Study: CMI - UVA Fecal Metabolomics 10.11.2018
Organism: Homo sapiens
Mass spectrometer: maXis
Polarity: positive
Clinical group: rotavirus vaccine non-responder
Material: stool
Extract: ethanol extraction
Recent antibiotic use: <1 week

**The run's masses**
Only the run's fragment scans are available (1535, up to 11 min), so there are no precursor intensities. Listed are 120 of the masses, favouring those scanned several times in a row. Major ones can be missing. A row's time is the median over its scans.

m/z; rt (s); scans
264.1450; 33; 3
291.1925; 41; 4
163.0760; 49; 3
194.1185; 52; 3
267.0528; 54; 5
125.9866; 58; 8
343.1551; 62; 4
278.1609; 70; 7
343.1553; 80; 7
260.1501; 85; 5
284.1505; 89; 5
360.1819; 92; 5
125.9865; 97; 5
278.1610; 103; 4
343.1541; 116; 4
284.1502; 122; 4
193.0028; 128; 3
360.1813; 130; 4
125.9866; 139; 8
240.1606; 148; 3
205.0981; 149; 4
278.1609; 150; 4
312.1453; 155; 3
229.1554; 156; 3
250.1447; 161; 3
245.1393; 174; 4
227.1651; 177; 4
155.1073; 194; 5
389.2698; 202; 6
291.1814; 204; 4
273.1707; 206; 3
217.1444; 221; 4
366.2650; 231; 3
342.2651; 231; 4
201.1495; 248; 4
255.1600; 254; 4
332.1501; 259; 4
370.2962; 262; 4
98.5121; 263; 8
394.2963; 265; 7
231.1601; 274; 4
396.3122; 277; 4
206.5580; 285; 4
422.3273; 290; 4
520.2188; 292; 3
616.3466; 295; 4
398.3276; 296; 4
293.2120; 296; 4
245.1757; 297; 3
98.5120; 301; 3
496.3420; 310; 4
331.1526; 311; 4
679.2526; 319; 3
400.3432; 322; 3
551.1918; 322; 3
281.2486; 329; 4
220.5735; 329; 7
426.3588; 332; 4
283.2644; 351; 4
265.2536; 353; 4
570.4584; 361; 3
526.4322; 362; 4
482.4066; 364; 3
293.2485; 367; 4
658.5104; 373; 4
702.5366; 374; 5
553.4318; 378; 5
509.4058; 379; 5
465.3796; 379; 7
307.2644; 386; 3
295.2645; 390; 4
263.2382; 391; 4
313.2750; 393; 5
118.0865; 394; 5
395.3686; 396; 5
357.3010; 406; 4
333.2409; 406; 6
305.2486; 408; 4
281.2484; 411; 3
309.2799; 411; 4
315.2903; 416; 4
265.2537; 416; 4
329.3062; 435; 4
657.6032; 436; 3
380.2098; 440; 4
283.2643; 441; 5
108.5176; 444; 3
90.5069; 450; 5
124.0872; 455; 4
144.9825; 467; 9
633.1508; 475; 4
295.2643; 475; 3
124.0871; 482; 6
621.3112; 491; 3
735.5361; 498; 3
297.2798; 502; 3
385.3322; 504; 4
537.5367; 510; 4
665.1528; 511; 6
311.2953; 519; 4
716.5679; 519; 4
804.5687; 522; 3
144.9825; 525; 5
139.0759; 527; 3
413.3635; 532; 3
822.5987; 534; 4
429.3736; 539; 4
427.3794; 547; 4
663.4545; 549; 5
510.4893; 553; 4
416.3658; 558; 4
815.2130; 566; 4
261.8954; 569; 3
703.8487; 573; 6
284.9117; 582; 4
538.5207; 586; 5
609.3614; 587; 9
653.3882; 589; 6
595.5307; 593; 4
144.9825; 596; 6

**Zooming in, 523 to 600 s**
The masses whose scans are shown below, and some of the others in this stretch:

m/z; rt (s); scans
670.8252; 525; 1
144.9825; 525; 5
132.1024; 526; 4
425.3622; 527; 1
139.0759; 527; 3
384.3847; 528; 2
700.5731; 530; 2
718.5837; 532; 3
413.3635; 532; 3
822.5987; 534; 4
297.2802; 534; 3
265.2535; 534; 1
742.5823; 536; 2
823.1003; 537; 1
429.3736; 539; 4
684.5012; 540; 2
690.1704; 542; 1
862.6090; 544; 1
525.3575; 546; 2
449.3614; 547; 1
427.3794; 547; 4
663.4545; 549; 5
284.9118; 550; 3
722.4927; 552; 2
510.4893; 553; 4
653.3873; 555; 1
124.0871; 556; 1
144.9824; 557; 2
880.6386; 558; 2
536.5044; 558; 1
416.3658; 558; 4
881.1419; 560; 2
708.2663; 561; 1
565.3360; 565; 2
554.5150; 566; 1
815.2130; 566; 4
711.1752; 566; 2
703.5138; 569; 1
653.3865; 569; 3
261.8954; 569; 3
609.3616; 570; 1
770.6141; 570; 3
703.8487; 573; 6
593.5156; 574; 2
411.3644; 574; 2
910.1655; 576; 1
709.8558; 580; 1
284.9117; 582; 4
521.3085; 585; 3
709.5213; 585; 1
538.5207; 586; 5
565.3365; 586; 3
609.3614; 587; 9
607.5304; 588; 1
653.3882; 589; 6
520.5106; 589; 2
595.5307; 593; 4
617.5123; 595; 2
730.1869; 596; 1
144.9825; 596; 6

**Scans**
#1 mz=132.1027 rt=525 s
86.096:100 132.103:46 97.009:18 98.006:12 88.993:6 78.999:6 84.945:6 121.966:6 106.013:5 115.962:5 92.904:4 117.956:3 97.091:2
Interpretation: Tentatively Leucine, CC(C)CC(N)C(=O)O or a related isomer (C6H13NO2, [M+H]+). Estimated probability 0.51.
Peaks:
  132.103 C6H14NO2+ precursor
  86.096 C5H12N+ (CH2O2 lost)

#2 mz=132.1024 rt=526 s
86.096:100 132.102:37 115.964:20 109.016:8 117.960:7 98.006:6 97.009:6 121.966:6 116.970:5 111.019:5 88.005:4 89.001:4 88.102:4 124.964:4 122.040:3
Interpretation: Tentatively Leucine, CC(C)CC(N)C(=O)O or a related isomer (C6H13NO2, [M+H]+). Estimated probability 0.51.
Peaks:
  132.102 C6H14NO2+ precursor
  86.096 C5H12N+ (CH2O2 lost)

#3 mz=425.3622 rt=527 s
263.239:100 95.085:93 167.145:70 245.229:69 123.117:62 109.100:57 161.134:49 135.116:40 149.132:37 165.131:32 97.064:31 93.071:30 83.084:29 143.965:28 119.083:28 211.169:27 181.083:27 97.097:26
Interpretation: Fragments with one fitting formula: 149.132 C11H17+, 123.117 C9H15+, 95.085 C7H11+.

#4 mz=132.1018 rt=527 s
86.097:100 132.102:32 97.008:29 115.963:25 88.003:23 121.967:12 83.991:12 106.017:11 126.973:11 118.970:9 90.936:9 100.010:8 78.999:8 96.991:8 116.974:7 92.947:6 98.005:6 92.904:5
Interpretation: Best ion formula, uncertain: C6H14NO2+. This scan alone may not settle the call.

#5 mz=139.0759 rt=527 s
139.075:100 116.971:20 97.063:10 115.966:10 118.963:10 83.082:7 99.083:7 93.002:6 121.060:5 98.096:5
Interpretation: Ion C8H11O2+, likely [M+H]+ of C8H10O2; structure open.

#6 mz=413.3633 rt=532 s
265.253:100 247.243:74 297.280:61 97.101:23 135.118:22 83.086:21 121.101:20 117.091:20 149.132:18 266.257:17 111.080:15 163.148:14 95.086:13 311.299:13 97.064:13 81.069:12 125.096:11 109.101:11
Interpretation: Ion C25H49O4+, likely [M+H]+ of C25H48O4; structure open. Estimated probability 0.91.
Peaks:
  297.280 C19H37O2+ (C6H12O2 lost)
  265.253 C18H33O+ (C7H16O3 lost)
  163.148 C12H19+
  149.132 C11H17+
  135.118 C10H15+
  125.096 C8H13O+
  121.101 C9H13+
  117.091 C6H13O2+
  111.080 C7H11O+
  109.101 C8H13+
  97.101 C7H13+
  97.064 C6H9O+
  95.086 C7H11+
  83.086 C6H11+
Ranked candidates for C25H48O4 [M+H]+:
  CCCCCCC(CCCCCCCCCCC(=O)OC)OC(=O)CCCCC (in silico), p=0.05
  CCCCCCCCCC(CCCCCCCC(=O)OC)OC(=O)CCCCC (in silico), p=0.05
  CCCCCCCCCCC(CCCCCCC(=O)OC)OC(=O)CCCCC (in silico), p=0.03
  not listed, p=0.87

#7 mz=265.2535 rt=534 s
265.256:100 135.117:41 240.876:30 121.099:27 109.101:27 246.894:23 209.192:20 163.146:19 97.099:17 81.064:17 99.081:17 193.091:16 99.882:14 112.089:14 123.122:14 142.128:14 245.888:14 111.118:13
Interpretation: Fragments with one fitting formula: 135.117 C10H15+, 111.118 C8H15+, 109.101 C8H13+, 99.081 C6H11O+.

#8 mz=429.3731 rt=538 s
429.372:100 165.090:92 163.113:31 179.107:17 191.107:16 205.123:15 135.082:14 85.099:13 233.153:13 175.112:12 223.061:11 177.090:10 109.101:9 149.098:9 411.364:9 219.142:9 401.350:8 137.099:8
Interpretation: Ion formula C29H49O2+; adduct and structure open. Estimated probability 0.95.
Peaks:
  429.372 C29H49O2+ precursor
  411.364 C29H47O+ (H2O lost)
  233.153 C15H21O2+ (C14H28 lost)
  205.123 C13H17O2+
  191.107 C12H15O2+
  179.107 C11H15O2+
  175.112 C12H15O+
  165.090 C10H13O2+
  163.113 C11H15O+
  109.101 C8H13+

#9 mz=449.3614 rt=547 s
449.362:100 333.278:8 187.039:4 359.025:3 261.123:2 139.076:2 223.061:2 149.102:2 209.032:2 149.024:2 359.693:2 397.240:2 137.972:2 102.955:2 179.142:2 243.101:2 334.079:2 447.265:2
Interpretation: Ion formula C26H50NaO4+; adduct and structure open. Another ion of the same compound would help confirm this.

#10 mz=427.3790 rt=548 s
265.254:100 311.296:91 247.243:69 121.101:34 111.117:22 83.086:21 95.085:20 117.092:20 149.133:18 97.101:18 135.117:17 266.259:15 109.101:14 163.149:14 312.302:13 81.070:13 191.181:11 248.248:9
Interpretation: Ion C26H51O4+, likely [M+H]+ of C26H50O4; structure open. Estimated probability 0.99. Likely class: Fatty Acyls.
Peaks:
  311.296 C20H39O2+ (C6H12O2 lost)
  265.254 C18H33O+ (C8H18O3 lost)
  191.181 C14H23+
  163.149 C12H19+
  149.133 C11H17+
  135.117 C10H15+
  121.101 C9H13+
  117.092 C6H13O2+
  111.117 C8H15+
  109.101 C8H13+
  97.101 C7H13+
  95.085 C7H11+
  83.086 C6H11+
  81.070 C6H9+

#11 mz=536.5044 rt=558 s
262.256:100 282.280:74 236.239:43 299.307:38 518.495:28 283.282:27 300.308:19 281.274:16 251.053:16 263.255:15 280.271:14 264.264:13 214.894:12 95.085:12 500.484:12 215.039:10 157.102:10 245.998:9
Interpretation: Best ion formula, uncertain: C34H66NO3+. Some main peaks are unassigned, so the spectrum may be mixed.

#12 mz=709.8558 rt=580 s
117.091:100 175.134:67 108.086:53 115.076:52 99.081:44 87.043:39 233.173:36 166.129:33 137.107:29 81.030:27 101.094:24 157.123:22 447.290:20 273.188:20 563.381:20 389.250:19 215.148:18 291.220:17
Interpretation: Fragments with one fitting formula: 157.123 C9H17O2+, 137.107 C8H13N2+, 117.091 C6H13O2+, 115.076 C6H11O2+, 99.081 C6H11O+.

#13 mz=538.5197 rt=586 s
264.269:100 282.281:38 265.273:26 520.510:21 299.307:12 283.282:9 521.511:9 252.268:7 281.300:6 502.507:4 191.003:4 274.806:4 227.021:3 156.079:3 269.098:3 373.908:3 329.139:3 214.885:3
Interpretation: [M+H]+ of Cer 18:1;O2/16:0, C34H67NO3 (rule-based lipid annotation).
Peaks:
  520.510 C34H66NO2+ (H2O lost)
  264.269 C18H34N+
  252.268 C17H34N+

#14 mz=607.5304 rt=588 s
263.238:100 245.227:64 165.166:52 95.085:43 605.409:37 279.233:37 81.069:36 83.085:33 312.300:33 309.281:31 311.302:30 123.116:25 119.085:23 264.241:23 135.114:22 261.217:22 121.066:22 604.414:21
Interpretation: Best ion formula, uncertain: C38H71O5+.

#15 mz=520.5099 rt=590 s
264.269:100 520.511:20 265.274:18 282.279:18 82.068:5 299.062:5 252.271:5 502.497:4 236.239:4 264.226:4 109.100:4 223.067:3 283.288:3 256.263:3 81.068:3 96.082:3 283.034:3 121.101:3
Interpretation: Appears at about the same time as scan 13, and the two masses fit one molecule, C34H67NO3, as [M+H]+ there and [M+H-H2O]+ here. So this ion is probably C34H66NO2+.
Peaks:
  520.511 C34H66NO2+ precursor
  282.279 C18H36NO+
  264.269 C18H34N+

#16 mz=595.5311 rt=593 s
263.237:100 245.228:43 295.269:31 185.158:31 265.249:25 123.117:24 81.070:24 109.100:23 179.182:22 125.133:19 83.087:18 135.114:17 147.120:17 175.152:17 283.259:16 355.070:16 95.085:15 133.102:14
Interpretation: Best ion formula, uncertain: C37H71O5+. This scan alone may not settle the call.

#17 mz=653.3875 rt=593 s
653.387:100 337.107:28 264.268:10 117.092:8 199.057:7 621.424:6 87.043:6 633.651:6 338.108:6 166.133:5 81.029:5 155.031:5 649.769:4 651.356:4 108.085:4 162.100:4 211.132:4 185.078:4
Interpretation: Fragments with one fitting formula: 117.092 C6H13O2+.

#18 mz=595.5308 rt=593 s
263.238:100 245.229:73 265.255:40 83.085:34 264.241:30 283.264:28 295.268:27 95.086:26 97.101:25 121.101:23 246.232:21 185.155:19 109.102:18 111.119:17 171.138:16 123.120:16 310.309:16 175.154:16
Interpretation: Best ion formula, uncertain: C37H71O5+. This scan alone may not settle the call.

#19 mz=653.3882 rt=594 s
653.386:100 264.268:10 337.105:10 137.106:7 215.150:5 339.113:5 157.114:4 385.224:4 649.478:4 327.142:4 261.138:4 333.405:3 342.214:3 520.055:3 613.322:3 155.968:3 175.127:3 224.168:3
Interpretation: Not annotated.

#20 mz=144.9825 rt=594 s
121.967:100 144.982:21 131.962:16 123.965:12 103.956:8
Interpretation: Reads as inorganic or metal-containing ion. Estimated probability 0.80.

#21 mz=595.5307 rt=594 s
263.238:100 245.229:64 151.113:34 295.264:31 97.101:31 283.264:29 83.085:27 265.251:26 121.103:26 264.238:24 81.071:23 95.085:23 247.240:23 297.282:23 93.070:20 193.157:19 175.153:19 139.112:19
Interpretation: Best ion formula, uncertain: C37H71O5+. This scan alone may not settle the call.

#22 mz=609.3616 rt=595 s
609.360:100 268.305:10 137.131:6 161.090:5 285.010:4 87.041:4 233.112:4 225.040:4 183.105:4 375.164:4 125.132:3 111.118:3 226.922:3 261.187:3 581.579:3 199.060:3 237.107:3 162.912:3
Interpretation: Fragments with one fitting formula: 111.118 C8H15+.

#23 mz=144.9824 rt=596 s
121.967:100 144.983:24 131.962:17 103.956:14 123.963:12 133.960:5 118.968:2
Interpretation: Reads as inorganic or metal-containing ion. Estimated probability 0.80.

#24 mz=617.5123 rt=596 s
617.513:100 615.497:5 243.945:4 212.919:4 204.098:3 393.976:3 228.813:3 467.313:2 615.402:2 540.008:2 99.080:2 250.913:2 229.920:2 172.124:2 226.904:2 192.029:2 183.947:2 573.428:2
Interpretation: Best ion formula, uncertain: C37H70NaO5+. Another ion of the same compound would help confirm this.

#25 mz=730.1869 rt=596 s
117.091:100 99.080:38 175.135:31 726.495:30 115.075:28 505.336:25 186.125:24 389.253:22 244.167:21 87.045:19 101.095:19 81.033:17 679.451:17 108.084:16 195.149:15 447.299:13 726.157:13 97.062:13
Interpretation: Fragments with one fitting formula: 117.091 C6H13O2+.

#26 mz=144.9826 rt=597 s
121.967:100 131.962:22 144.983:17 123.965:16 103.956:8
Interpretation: Reads as inorganic or metal-containing ion. Estimated probability 0.80.

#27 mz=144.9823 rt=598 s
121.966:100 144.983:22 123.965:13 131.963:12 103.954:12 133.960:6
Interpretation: Reads as inorganic or metal-containing ion. Estimated probability 0.80.

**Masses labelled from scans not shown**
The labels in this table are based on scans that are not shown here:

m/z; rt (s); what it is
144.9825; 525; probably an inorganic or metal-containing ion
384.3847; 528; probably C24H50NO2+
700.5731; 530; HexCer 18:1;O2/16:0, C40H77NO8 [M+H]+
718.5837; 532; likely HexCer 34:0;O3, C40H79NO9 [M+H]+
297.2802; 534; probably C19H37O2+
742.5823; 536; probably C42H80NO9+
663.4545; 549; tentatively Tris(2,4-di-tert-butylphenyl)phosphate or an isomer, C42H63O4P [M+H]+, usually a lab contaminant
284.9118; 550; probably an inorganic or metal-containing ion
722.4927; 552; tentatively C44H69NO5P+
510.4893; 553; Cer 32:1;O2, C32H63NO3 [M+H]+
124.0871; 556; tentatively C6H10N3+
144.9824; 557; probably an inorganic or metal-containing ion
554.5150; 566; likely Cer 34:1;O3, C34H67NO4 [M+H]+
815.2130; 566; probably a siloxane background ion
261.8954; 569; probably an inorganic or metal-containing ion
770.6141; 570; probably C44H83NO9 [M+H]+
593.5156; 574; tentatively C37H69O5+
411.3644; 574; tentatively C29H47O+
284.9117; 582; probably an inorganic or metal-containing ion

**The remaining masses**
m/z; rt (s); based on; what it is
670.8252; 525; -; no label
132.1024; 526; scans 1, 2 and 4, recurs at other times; tentatively Leucine or an isomer, C6H13NO2 [M+H]+ (perhaps background, or a peak's tail)
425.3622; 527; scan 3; no label
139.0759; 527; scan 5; probably C8H10O2 [M+H]+
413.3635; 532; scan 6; probably C25H48O4 [M+H]+
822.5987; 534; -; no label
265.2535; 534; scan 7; no label
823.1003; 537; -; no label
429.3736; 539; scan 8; C29H49O2+
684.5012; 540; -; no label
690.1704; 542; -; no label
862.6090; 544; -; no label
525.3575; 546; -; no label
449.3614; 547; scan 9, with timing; probably [M+Na]+ of the molecule that gives 427.3794 (C26H50O4)
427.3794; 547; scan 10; probably C26H50O4 [M+H]+
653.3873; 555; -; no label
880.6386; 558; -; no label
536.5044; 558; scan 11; tentatively C34H66NO3+ (the spectrum may be mixed)
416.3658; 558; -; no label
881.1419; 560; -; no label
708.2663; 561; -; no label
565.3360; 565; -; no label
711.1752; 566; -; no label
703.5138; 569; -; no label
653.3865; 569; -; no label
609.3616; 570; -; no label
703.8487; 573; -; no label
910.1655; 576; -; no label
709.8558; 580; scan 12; no label
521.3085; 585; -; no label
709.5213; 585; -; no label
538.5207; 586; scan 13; Cer 18:1;O2/16:0, C34H67NO3 [M+H]+
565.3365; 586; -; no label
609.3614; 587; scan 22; no label
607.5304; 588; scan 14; tentatively C38H71O5+
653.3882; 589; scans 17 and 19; no label
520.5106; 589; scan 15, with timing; probably [M+H-H2O]+ of the molecule that gives 538.5207 (Cer 18:1;O2/16:0)
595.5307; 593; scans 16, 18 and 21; tentatively C37H71O5+
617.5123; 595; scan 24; tentatively C37H70NaO5+
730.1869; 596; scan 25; no label
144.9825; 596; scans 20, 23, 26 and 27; probably an inorganic or metal-containing ion

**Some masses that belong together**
- At 547 s, 2 masses probably come from one molecule, C26H50O4: 427.3794 [M+H]+ and 449.3614 [M+Na]+.
- At 586 s, 2 masses probably come from one molecule, Cer 18:1;O2/16:0 (C34H67NO3): 538.5207 [M+H]+ and 520.5106 [M+H-H2O]+.